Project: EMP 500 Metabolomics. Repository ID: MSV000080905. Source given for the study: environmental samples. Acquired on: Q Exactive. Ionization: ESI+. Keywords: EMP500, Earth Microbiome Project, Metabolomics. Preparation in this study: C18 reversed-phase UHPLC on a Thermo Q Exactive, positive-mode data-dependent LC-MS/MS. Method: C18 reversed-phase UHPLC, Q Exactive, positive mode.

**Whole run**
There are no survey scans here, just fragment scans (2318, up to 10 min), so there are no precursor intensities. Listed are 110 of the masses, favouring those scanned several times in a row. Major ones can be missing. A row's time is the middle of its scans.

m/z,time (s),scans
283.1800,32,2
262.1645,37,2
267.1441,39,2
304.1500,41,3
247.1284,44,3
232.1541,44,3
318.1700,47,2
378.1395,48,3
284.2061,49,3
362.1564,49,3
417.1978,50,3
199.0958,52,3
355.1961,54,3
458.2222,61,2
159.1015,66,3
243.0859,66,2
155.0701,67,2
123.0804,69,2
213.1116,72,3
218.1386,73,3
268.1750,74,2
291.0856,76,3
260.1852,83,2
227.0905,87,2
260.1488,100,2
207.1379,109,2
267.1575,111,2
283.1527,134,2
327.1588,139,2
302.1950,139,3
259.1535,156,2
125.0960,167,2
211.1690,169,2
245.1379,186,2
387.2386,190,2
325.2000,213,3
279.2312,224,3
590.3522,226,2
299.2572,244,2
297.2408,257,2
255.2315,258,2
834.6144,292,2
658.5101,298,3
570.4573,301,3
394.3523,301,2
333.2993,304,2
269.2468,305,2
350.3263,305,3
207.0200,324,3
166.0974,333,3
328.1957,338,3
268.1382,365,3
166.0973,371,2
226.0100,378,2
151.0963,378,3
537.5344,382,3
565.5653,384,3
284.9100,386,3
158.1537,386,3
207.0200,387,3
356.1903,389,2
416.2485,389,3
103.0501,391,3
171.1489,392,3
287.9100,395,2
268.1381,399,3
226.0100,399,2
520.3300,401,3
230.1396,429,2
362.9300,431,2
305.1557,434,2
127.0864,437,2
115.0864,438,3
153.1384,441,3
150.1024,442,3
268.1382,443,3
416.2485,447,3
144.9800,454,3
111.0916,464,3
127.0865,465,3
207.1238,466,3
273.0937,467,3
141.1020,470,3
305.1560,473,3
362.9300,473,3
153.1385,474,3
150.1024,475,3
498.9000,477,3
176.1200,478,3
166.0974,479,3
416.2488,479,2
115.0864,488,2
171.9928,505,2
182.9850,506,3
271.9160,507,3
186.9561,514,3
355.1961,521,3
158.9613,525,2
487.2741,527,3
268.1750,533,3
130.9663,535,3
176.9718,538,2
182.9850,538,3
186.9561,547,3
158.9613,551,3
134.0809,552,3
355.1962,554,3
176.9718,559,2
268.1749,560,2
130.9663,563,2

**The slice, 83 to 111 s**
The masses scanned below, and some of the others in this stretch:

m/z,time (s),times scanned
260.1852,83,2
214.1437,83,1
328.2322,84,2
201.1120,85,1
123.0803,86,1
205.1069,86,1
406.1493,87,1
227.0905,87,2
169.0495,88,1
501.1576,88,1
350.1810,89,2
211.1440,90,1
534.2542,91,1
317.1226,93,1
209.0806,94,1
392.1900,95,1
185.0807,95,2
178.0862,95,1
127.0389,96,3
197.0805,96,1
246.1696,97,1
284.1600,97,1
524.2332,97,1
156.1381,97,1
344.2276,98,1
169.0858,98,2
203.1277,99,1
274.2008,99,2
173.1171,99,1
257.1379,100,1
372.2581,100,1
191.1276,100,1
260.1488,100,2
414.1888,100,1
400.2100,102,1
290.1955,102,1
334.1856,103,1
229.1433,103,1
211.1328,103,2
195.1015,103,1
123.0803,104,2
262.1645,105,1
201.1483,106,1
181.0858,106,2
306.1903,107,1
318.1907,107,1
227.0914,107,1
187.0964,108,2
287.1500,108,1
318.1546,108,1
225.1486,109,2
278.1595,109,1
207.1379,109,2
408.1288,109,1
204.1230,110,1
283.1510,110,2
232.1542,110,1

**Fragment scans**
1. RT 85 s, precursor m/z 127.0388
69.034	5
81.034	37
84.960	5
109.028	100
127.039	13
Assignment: The ion is C6H7O3+.
Assigned peaks:
- 127.039 C6H7O3+ (precursor)
- 109.028 C6H5O2+ (loss of H2O)
- 81.034 C5H5O+ (loss of CH2O2)
- 69.034 C4H5O+ (loss of C2H2O2)

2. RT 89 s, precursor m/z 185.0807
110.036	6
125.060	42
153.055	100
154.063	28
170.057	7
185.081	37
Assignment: Level 2: 3,4,5-Trimethoxyphenol | C9H12O4 | [M+H]+ | COc1cc(O)cc(OC)c1OC Stereochemistry is not determined.
Assigned peaks:
- 185.081 C9H13O4+ (precursor)
- 154.063 C8H10O3+•
- 153.055 C8H9O3+ (loss of CH4O)
- 125.060 C7H9O2+ (loss of C2H4O2)

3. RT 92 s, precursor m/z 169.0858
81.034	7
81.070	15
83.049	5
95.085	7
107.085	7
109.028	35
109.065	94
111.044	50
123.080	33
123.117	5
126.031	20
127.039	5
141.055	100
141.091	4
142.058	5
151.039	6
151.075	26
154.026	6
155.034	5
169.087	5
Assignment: The ion is C9H13O3+.
Assigned peaks:
- 169.087 C9H13O3+ (precursor)
- 151.075 C9H11O2+ (loss of H2O)
- 141.091 C8H13O2+ (loss of CO)
- 141.055 C7H9O3+ (loss of C2H4)
- 127.039 C6H7O3+ (loss of C3H6)
- 126.031 C6H6O3+•
- 123.080 C8H11O+ (loss of CH2O2)
- 111.044 C6H7O2+ (loss of C3H6O)
- 109.065 C7H9O+ (loss of C2H4O2)
- 109.028 C6H5O2+ (loss of C3H8O)
- 107.085 C8H11+ (loss of CH2O3)
- 95.085 C7H11+ (loss of C2H2O3)
- 83.049 C5H7O+ (loss of C4H6O2)
- 81.070 C6H9+ (loss of C3H4O3)
- 81.034 C5H5O+ (loss of C4H8O2)

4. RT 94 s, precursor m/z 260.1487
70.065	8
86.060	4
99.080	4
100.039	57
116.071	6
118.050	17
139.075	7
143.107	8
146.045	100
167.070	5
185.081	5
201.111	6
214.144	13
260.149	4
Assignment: Likely formula C12H21NO5 ([M+H]+, ion C12H22NO5+).
Assigned peaks:
- 260.149 C12H22NO5+ (precursor)
- 214.144 C11H20NO3+ (loss of CH2O2)
- 201.111 C10H17O4+ (loss of C2H5NO)
- 185.081 C9H13O4+ (loss of C3H9NO)
- 167.070 C9H11O3+
- 146.045 C5H8NO4+ (loss of C7H14O)
- 143.107 C8H15O2+ (loss of C4H7NO3)
- 139.075 C8H11O2+ (loss of C4H11NO3)
- 118.050 C4H8NO3+ (loss of C8H14O2)
- 116.071 C5H10NO2+ (loss of C7H12O3)
- 100.039 C4H6NO2+ (loss of C8H16O3)
- 99.080 C6H11O+ (loss of C6H11NO4)
- 86.060 C4H8NO+ (loss of C8H14O4)
- 70.065 C4H8N+ (loss of C8H14O5)

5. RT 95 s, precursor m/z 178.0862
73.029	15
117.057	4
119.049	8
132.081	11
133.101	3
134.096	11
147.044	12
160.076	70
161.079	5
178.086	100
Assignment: Likely formula C10H11NO2 ([M+H]+, ion C10H12NO2+).
Candidates for C10H11NO2 [M+H]+, with the chance of each:
- CN1CC23CC1C=CC2=CC(=O)O3 0.06
- 3-(methylaminomethyl)-3H-2-benzofuran-1-one, CNCC1OC(=O)c2ccccc21 0.06
- something else 0.88
Assigned peaks:
- 178.086 C10H12NO2+ (precursor)
- 160.076 C10H10NO+ (loss of H2O)
- 147.044 C9H7O2+ (loss of CH5N)
- 134.096 C9H12N+ (loss of CO2)
- 132.081 C9H10N+ (loss of CH2O2)
- 119.049 C8H7O+ (loss of C2H5NO)
- 73.029 C3H5O2+ (loss of C7H7N)

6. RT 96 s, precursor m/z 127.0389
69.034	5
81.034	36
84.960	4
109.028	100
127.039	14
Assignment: The ion is C6H7O3+.
Assigned peaks:
- 127.039 C6H7O3+ (precursor)
- 109.028 C6H5O2+ (loss of H2O)
- 81.034 C5H5O+ (loss of CH2O2)
- 69.034 C4H5O+ (loss of C2H2O2)

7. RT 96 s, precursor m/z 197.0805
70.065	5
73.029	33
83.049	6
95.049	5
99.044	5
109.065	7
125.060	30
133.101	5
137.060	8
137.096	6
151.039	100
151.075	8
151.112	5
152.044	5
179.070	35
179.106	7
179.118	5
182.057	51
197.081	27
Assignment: The ion is C10H13O4+.
Assigned peaks:
- 197.081 C10H13O4+ (precursor)
- 182.057 C9H10O4+•
- 179.070 C10H11O3+ (loss of H2O)
- 151.075 C9H11O2+ (loss of CH2O2)
- 151.039 C8H7O3+ (loss of C2H6O)
- 137.060 C8H9O2+ (loss of C2H4O2)
- 125.060 C7H9O2+ (loss of C3H4O2)
- 109.065 C7H9O+ (loss of C3H4O3)
- 99.044 C5H7O2+ (loss of C5H6O2)
- 95.049 C6H7O+ (loss of C4H6O3)
- 83.049 C5H7O+ (loss of C5H6O3)
- 73.029 C3H5O2+ (loss of C7H8O2)

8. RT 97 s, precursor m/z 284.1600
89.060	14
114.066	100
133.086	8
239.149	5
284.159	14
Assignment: Best formula C13H21N3O4 as [M+H]+; not identified further.
Assigned peaks:
- 284.159 C13H22N3O4+ (precursor)
- 133.086 C6H13O3+ (loss of C7H9N3O)
- 114.066 C4H8N3O+ (loss of C9H14O3)
- 89.060 C4H9O2+ (loss of C9H13N3O2)

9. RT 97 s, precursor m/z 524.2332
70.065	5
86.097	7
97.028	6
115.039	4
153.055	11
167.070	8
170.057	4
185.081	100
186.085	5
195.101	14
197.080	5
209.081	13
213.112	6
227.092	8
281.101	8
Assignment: The ion is C22H38NO13+.
Assigned peaks:
- 281.101 C14H17O6+
- 227.092 C11H15O5+
- 213.112 C11H17O4+
- 209.081 C11H13O4+
- 197.080 C10H13O4+
- 195.101 C11H15O3+
- 185.081 C9H13O4+
- 167.070 C9H11O3+
- 153.055 C8H9O3+
- 115.039 C5H7O3+
- 97.028 C5H5O2+

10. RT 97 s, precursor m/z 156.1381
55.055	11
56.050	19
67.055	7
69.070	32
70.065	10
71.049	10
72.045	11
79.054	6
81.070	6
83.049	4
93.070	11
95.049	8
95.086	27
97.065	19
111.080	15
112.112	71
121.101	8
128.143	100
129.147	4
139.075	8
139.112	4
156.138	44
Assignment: Likely formula C9H17NO ([M+H]+, ion C9H18NO+).
Assigned peaks:
- 156.138 C9H18NO+ (precursor)
- 139.112 C9H15O+ (loss of NH3)
- 128.143 C8H18N+ (loss of CO)
- 121.101 C9H13+ (loss of H2O + NH3)
- 112.112 C7H14N+ (loss of C2H4O)
- 111.080 C7H11O+ (loss of C2H7N)
- 97.065 C6H9O+ (loss of C3H9N)
- 95.086 C7H11+ (loss of C2H7NO)
- 93.070 C7H9+
- 83.049 C5H7O+ (loss of C4H11N)
- 81.070 C6H9+ (loss of C3H9NO)
- 79.054 C6H7+
- 72.045 C3H6NO+ (loss of C6H12)
- 71.049 C4H7O+ (loss of C5H11N)
- 70.065 C4H8N+ (loss of C5H10O)
- 69.070 C5H9+ (loss of C4H9NO)
- 67.055 C5H7+ (loss of C4H11NO)
- 56.050 C3H6N+ (loss of C6H12O)
- 55.055 C4H7+ (loss of C5H11NO)

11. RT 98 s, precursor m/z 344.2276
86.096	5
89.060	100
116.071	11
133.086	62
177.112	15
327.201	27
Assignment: [M+NH4]+ of C14H30O8: heptaethylene glycol, OCCOCCOCCOCCOCCOCCOCCO.
Candidates for C14H30O8 [M+NH4]+, with the chance of each:
- heptaethylene glycol, OCCOCCOCCOCCOCCOCCOCCO 0.95
- something else 0.05
Assigned peaks:
- 327.201 C14H31O8+ (loss of NH3)
- 177.112 C8H17O4+ (piece *CCOCCOCCOCCO)
- 133.086 C6H13O3+ (piece *CCOCCOCCO)
- 89.060 C4H9O2+ (piece *CCOCCO)

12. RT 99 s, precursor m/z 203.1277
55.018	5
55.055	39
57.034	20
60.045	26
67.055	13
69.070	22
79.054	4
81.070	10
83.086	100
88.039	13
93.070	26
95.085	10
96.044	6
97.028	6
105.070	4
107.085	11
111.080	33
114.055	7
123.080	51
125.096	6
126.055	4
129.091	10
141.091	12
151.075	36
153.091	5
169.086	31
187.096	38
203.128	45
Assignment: The ion is C10H19O4+.
Assigned peaks:
- 203.128 C10H19O4+ (precursor)
- 187.096 C9H15O4+ (loss of CH4)
- 169.086 C9H13O3+
- 153.091 C9H13O2+
- 151.075 C9H11O2+
- 141.091 C8H13O2+ (loss of C2H6O2)
- 129.091 C7H13O2+ (loss of C3H6O2)
- 125.096 C8H13O+ (loss of C2H6O3)
- 123.080 C8H11O+
- 111.080 C7H11O+ (loss of C3H8O3)
- 107.085 C8H11+
- 105.070 C8H9+
- 97.028 C5H5O2+
- 95.085 C7H11+ (loss of C3H8O4)
- 93.070 C7H9+
- 83.086 C6H11+ (loss of C4H8O4)
- 81.070 C6H9+ (loss of C4H10O4)
- 79.054 C6H7+
- 69.070 C5H9+ (loss of C5H10O4)
- 67.055 C5H7+ (loss of C5H12O4)
- 57.034 C3H5O+ (loss of C7H14O3)
- 55.055 C4H7+ (loss of C6H12O4)
- 55.018 C3H3O+ (loss of C7H16O3)

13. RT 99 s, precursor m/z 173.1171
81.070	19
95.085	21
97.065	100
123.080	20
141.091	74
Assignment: The ion is C9H17O3+.
Assigned peaks:
- 141.091 C8H13O2+ (loss of CH4O)
- 123.080 C8H11O+
- 97.065 C6H9O+ (loss of C3H8O2)
- 95.085 C7H11+ (loss of C2H6O3)
- 81.070 C6H9+ (loss of C3H8O3)

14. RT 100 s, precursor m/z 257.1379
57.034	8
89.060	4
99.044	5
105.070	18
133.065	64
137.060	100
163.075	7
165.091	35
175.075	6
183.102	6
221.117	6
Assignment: The ion is C13H21O5+.
Assigned peaks:
- 221.117 C13H17O3+ (loss of 2 H2O)
- 183.102 C10H15O3+ (loss of C3H6O2)
- 175.075 C11H11O2+
- 165.091 C10H13O2+ (loss of C3H8O3)
- 163.075 C10H11O2+
- 137.060 C8H9O2+ (loss of C5H12O3)
- 133.065 C9H9O+
- 105.070 C8H9+ (loss of C5H12O5)
- 99.044 C5H7O2+ (loss of C8H14O3)
- 89.060 C4H9O2+ (loss of C9H12O3)
- 57.034 C3H5O+

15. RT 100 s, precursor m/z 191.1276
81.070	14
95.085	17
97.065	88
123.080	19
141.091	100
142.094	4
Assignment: Likely formula C9H18O4 ([M+H]+, ion C9H19O4+).
Candidates for C9H18O4 [M+H]+, with the chance of each:
- 2-(methoxymethyl)-4,6-dimethyloxane-3,5-diol, COCC1OC(C)C(O)C(C)C1O 0.04
- methyl (6S)-6,8-dihydroxyoctanoate, COC(=O)CCCCC(O)CCO 0.04
- 2-(methoxymethyl)-5,6-dimethyloxane-3,4-diol, COCC1OC(C)C(C)C(O)C1O 0.04
- something else 0.88
Assigned peaks:
- 141.091 C8H13O2+
- 123.080 C8H11O+
- 97.065 C6H9O+
- 95.085 C7H11+
- 81.070 C6H9+

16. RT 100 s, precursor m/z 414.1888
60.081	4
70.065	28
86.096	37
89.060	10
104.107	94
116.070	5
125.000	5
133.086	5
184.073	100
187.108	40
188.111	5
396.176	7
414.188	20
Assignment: Tentatively the lipid LPC 8:1;O2 (C16H32NO9P, [M+H]+).
Assigned peaks:
- 414.188 C16H33NO9P+ (precursor)
- 184.073 C5H15NO4P+
- 133.086 C6H13O3+
- 125.000 C2H6O4P+
- 116.070 C5H10NO2+
- 104.107 C5H14NO+
- 89.060 C4H9O2+
- 86.096 C5H12N+
- 70.065 C4H8N+
- 60.081 C3H10N+

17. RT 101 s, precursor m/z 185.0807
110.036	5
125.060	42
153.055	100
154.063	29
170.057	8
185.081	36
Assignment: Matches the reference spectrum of 3,4,5-Trimethoxyphenol. Formula C9H12O4, ion [M+H]+, structure COc1cc(O)cc(OC)c1OC.
Assigned peaks:
- 185.081 C9H13O4+ (precursor)
- 154.063 C8H10O3+•
- 153.055 C8H9O3+ (loss of CH4O)
- 125.060 C7H9O2+ (loss of C2H4O2)

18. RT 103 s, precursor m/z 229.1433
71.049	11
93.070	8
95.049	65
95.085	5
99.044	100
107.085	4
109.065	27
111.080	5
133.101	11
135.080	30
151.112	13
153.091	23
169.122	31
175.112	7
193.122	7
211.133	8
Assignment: Likely formula C12H20O4 ([M+H]+, ion C12H21O4+).
Assigned peaks:
- 211.133 C12H19O3+ (loss of H2O)
- 193.122 C12H17O2+ (loss of 2 H2O)
- 175.112 C12H15O+ (loss of 3 H2O)
- 169.122 C10H17O2+ (loss of C2H4O2)
- 153.091 C9H13O2+ (loss of C3H8O2)
- 151.112 C10H15O+ (loss of C2H6O3)
- 135.080 C9H11O+
- 133.101 C10H13+
- 111.080 C7H11O+ (loss of C5H10O3)
- 109.065 C7H9O+ (loss of C5H12O3)
- 107.085 C8H11+ (loss of C4H10O4)
- 99.044 C5H7O2+ (loss of C7H14O2)
- 95.085 C7H11+ (loss of C5H10O4)
- 95.049 C6H7O+ (loss of C6H14O3)
- 93.070 C7H9+ (loss of C5H12O4)
- 71.049 C4H7O+ (loss of C8H14O3)

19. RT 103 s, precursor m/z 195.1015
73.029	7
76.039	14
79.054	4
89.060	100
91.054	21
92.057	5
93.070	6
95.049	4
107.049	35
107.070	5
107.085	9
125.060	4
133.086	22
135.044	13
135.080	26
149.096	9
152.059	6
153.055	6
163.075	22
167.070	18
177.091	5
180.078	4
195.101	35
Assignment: The ion is C11H15O3+.
Assigned peaks:
- 195.101 C11H15O3+ (precursor)
- 177.091 C11H13O2+ (loss of H2O)
- 167.070 C9H11O3+ (loss of C2H4)
- 163.075 C10H11O2+ (loss of CH4O)
- 153.055 C8H9O3+ (loss of C3H6)
- 149.096 C10H13O+ (loss of CH2O2)
- 135.080 C9H11O+ (loss of C2H4O2)
- 135.044 C8H7O2+ (loss of C3H8O)
- 125.060 C7H9O2+ (loss of C4H6O)
- 107.085 C8H11+ (loss of C3H4O3)
- 107.070 C4H11O3+ (loss of C7H4)
- 107.049 C7H7O+ (loss of C4H8O2)
- 95.049 C6H7O+ (loss of C5H8O2)
- 93.070 C7H9+ (loss of C4H6O3)
- 91.054 C7H7+ (loss of C4H8O3)
- 79.054 C6H7+ (loss of C5H8O3)
- 73.029 C3H5O2+ (loss of C8H10O)

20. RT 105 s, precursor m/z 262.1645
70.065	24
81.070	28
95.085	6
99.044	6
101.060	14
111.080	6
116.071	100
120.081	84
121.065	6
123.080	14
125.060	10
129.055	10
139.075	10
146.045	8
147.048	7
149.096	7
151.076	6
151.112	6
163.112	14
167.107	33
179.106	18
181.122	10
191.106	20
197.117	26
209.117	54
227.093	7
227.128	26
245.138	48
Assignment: The ion is C12H24NO5+.
Assigned peaks:
- 245.138 C12H21O5+ (loss of NH3)
- 227.128 C12H19O4+ (loss of H2O + NH3)
- 209.117 C12H17O3+ (loss of 2 H2O + NH3)
- 197.117 C11H17O3+
- 191.106 C12H15O2+
- 181.122 C11H17O2+
- 179.106 C11H15O2+
- 167.107 C10H15O2+
- 163.112 C11H15O+
- 151.112 C10H15O+
- 151.076 C9H11O2+
- 149.096 C10H13O+
- 139.075 C8H11O2+
- 129.055 C6H9O3+ (loss of C6H15NO2)
- 125.060 C7H9O2+
- 123.080 C8H11O+
- 121.065 C8H9O+
- 111.080 C7H11O+ (loss of C5H13NO4)
- 101.060 C5H9O2+ (loss of C7H15NO3)
- 99.044 C5H7O2+ (loss of C7H17NO3)
- 95.085 C7H11+ (loss of C5H13NO5)
- 81.070 C6H9+ (loss of C6H15NO5)

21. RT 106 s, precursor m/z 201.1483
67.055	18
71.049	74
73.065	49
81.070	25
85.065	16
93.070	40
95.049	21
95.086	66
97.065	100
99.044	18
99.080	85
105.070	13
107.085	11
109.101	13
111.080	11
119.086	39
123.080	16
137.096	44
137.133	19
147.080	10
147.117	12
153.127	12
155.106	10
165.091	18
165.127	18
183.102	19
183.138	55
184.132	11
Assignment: The ion is C11H21O3+.
Assigned peaks:
- 183.138 C11H19O2+ (loss of H2O)
- 165.127 C11H17O+ (loss of 2 H2O)
- 155.106 C9H15O2+ (loss of C2H6O)
- 153.127 C10H17O+ (loss of CH4O2)
- 147.117 C11H15+ (loss of 3 H2O)
- 137.133 C10H17+ (loss of CH2O2 + H2O)
- 137.096 C9H13O+
- 123.080 C8H11O+
- 119.086 C9H11+
- 111.080 C7H11O+ (loss of C4H10O2)
- 109.101 C8H13+ (loss of C3H8O3)
- 107.085 C8H11+
- 105.070 C8H9+
- 99.080 C6H11O+ (loss of C5H10O2)
- 99.044 C5H7O2+ (loss of C6H14O)
- 97.065 C6H9O+ (loss of C5H12O2)
- 95.086 C7H11+ (loss of C4H10O3)
- 95.049 C6H7O+
- 93.070 C7H9+
- 85.065 C5H9O+ (loss of C6H12O2)
- 81.070 C6H9+ (loss of C5H12O3)
- 73.065 C4H9O+ (loss of C7H12O2)
- 71.049 C4H7O+ (loss of C7H14O2)
- 67.055 C5H7+ (loss of C6H14O3)

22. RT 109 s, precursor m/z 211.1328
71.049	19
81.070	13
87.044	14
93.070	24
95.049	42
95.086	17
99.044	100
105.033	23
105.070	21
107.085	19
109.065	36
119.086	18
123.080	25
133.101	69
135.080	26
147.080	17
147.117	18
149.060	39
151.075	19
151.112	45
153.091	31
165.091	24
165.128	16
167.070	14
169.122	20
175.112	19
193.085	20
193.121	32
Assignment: Appears at about the same time as scan 18, and together they fit one molecule, C12H20O4, as [M+H]+ there and [M+H-H2O]+ here. So this ion is probably C12H19O3+.
Assigned peaks:
- 175.112 C12H15O+ (loss of 2 H2O)
- 169.122 C10H17O2+ (loss of C2H2O)
- 167.070 C9H11O3+ (loss of C3H8)
- 165.128 C11H17O+ (loss of CH2O2)
- 165.091 C10H13O2+ (loss of C2H6O)
- 153.091 C9H13O2+ (loss of C3H6O)
- 151.112 C10H15O+ (loss of C2H4O2)
- 151.075 C9H11O2+ (loss of C3H8O)
- 149.060 C9H9O2+
- 147.117 C11H15+ (loss of CH2O2 + H2O)
- 147.080 C10H11O+
- 135.080 C9H11O+ (loss of C3H8O2)
- 133.101 C10H13+ (loss of C2H6O3)
- 123.080 C8H11O+ (loss of C4H8O2)
- 119.086 C9H11+ (loss of C3H8O3)
- 109.065 C7H9O+ (loss of C5H10O2)
- 107.085 C8H11+ (loss of C4H8O3)
- 105.070 C8H9+ (loss of C4H10O3)
- 105.033 C7H5O+
- 99.044 C5H7O2+ (loss of C7H12O)
- 95.086 C7H11+ (loss of C5H8O3)
- 95.049 C6H7O+ (loss of C6H12O2)
- 93.070 C7H9+ (loss of C5H10O3)
- 87.044 C4H7O2+ (loss of C8H12O)
- 81.070 C6H9+ (loss of C6H10O3)
- 71.049 C4H7O+ (loss of C8H12O2)

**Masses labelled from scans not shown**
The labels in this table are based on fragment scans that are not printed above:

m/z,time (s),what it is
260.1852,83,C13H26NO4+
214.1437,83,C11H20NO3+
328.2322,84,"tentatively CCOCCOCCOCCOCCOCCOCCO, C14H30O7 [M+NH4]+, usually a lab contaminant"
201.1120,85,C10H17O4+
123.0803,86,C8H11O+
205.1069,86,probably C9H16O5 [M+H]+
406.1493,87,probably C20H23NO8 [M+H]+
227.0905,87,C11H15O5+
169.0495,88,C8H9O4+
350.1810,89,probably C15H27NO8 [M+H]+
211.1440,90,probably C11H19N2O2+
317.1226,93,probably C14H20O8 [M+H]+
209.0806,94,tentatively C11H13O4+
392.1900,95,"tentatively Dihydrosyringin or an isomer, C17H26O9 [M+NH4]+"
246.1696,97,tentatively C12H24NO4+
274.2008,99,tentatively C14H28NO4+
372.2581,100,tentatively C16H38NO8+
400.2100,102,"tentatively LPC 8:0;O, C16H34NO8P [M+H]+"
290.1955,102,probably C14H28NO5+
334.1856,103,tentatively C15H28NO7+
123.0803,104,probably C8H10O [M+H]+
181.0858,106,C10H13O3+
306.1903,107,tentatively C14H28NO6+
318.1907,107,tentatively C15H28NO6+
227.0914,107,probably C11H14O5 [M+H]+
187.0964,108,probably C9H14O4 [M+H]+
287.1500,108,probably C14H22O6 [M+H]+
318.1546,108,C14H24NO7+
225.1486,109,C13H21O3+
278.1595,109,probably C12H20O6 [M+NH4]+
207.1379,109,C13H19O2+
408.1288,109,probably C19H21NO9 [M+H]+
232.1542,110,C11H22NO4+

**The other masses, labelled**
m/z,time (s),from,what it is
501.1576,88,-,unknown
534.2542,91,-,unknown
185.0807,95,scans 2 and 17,"putatively 3,4,5-Trimethoxyphenol, C9H12O4 [M+H]+"
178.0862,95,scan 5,probably C10H11NO2 [M+H]+
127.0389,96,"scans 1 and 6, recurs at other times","C6H7O3+ (perhaps background, or a peak's tail)"
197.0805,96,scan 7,C10H13O4+
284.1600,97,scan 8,probably C13H21N3O4 [M+H]+
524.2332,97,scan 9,C22H38NO13+
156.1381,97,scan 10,probably C9H17NO [M+H]+
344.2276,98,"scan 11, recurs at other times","heptaethylene glycol, C14H30O8 [M+NH4]+, usually a lab contaminant (perhaps background, or a peak's tail)"
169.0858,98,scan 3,C9H13O3+
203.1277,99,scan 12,C10H19O4+
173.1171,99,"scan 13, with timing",probably [M+H-H2O]+ of the molecule that gives 191.1276 (C9H18O4)
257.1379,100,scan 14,C13H21O5+
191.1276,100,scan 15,probably C9H18O4 [M+H]+
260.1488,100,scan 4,probably C12H21NO5 [M+H]+
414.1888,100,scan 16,"tentatively LPC 8:1;O2, C16H32NO9P [M+H]+"
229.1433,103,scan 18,probably C12H20O4 [M+H]+
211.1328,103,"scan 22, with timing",probably [M+H-H2O]+ of the molecule that gives 229.1433 (C12H20O4)
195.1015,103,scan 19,C11H15O3+
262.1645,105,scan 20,C12H24NO5+
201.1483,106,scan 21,C11H21O3+
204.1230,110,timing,probably [M+NH4]+ of the molecule that gives 187.0964 (C9H14O4)
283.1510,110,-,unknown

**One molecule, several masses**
- At 100 s, 2 masses probably come from one molecule, C9H18O4: 191.1276 [M+H]+ and 173.1171 [M+H-H2O]+.
- At 103 s, 2 masses probably come from one molecule, C12H20O4: 229.1433 [M+H]+ and 211.1328 [M+H-H2O]+.
- At 108 s, 2 masses probably come from one molecule, C9H14O4: 187.0964 [M+H]+ and 204.1230 [M+NH4]+.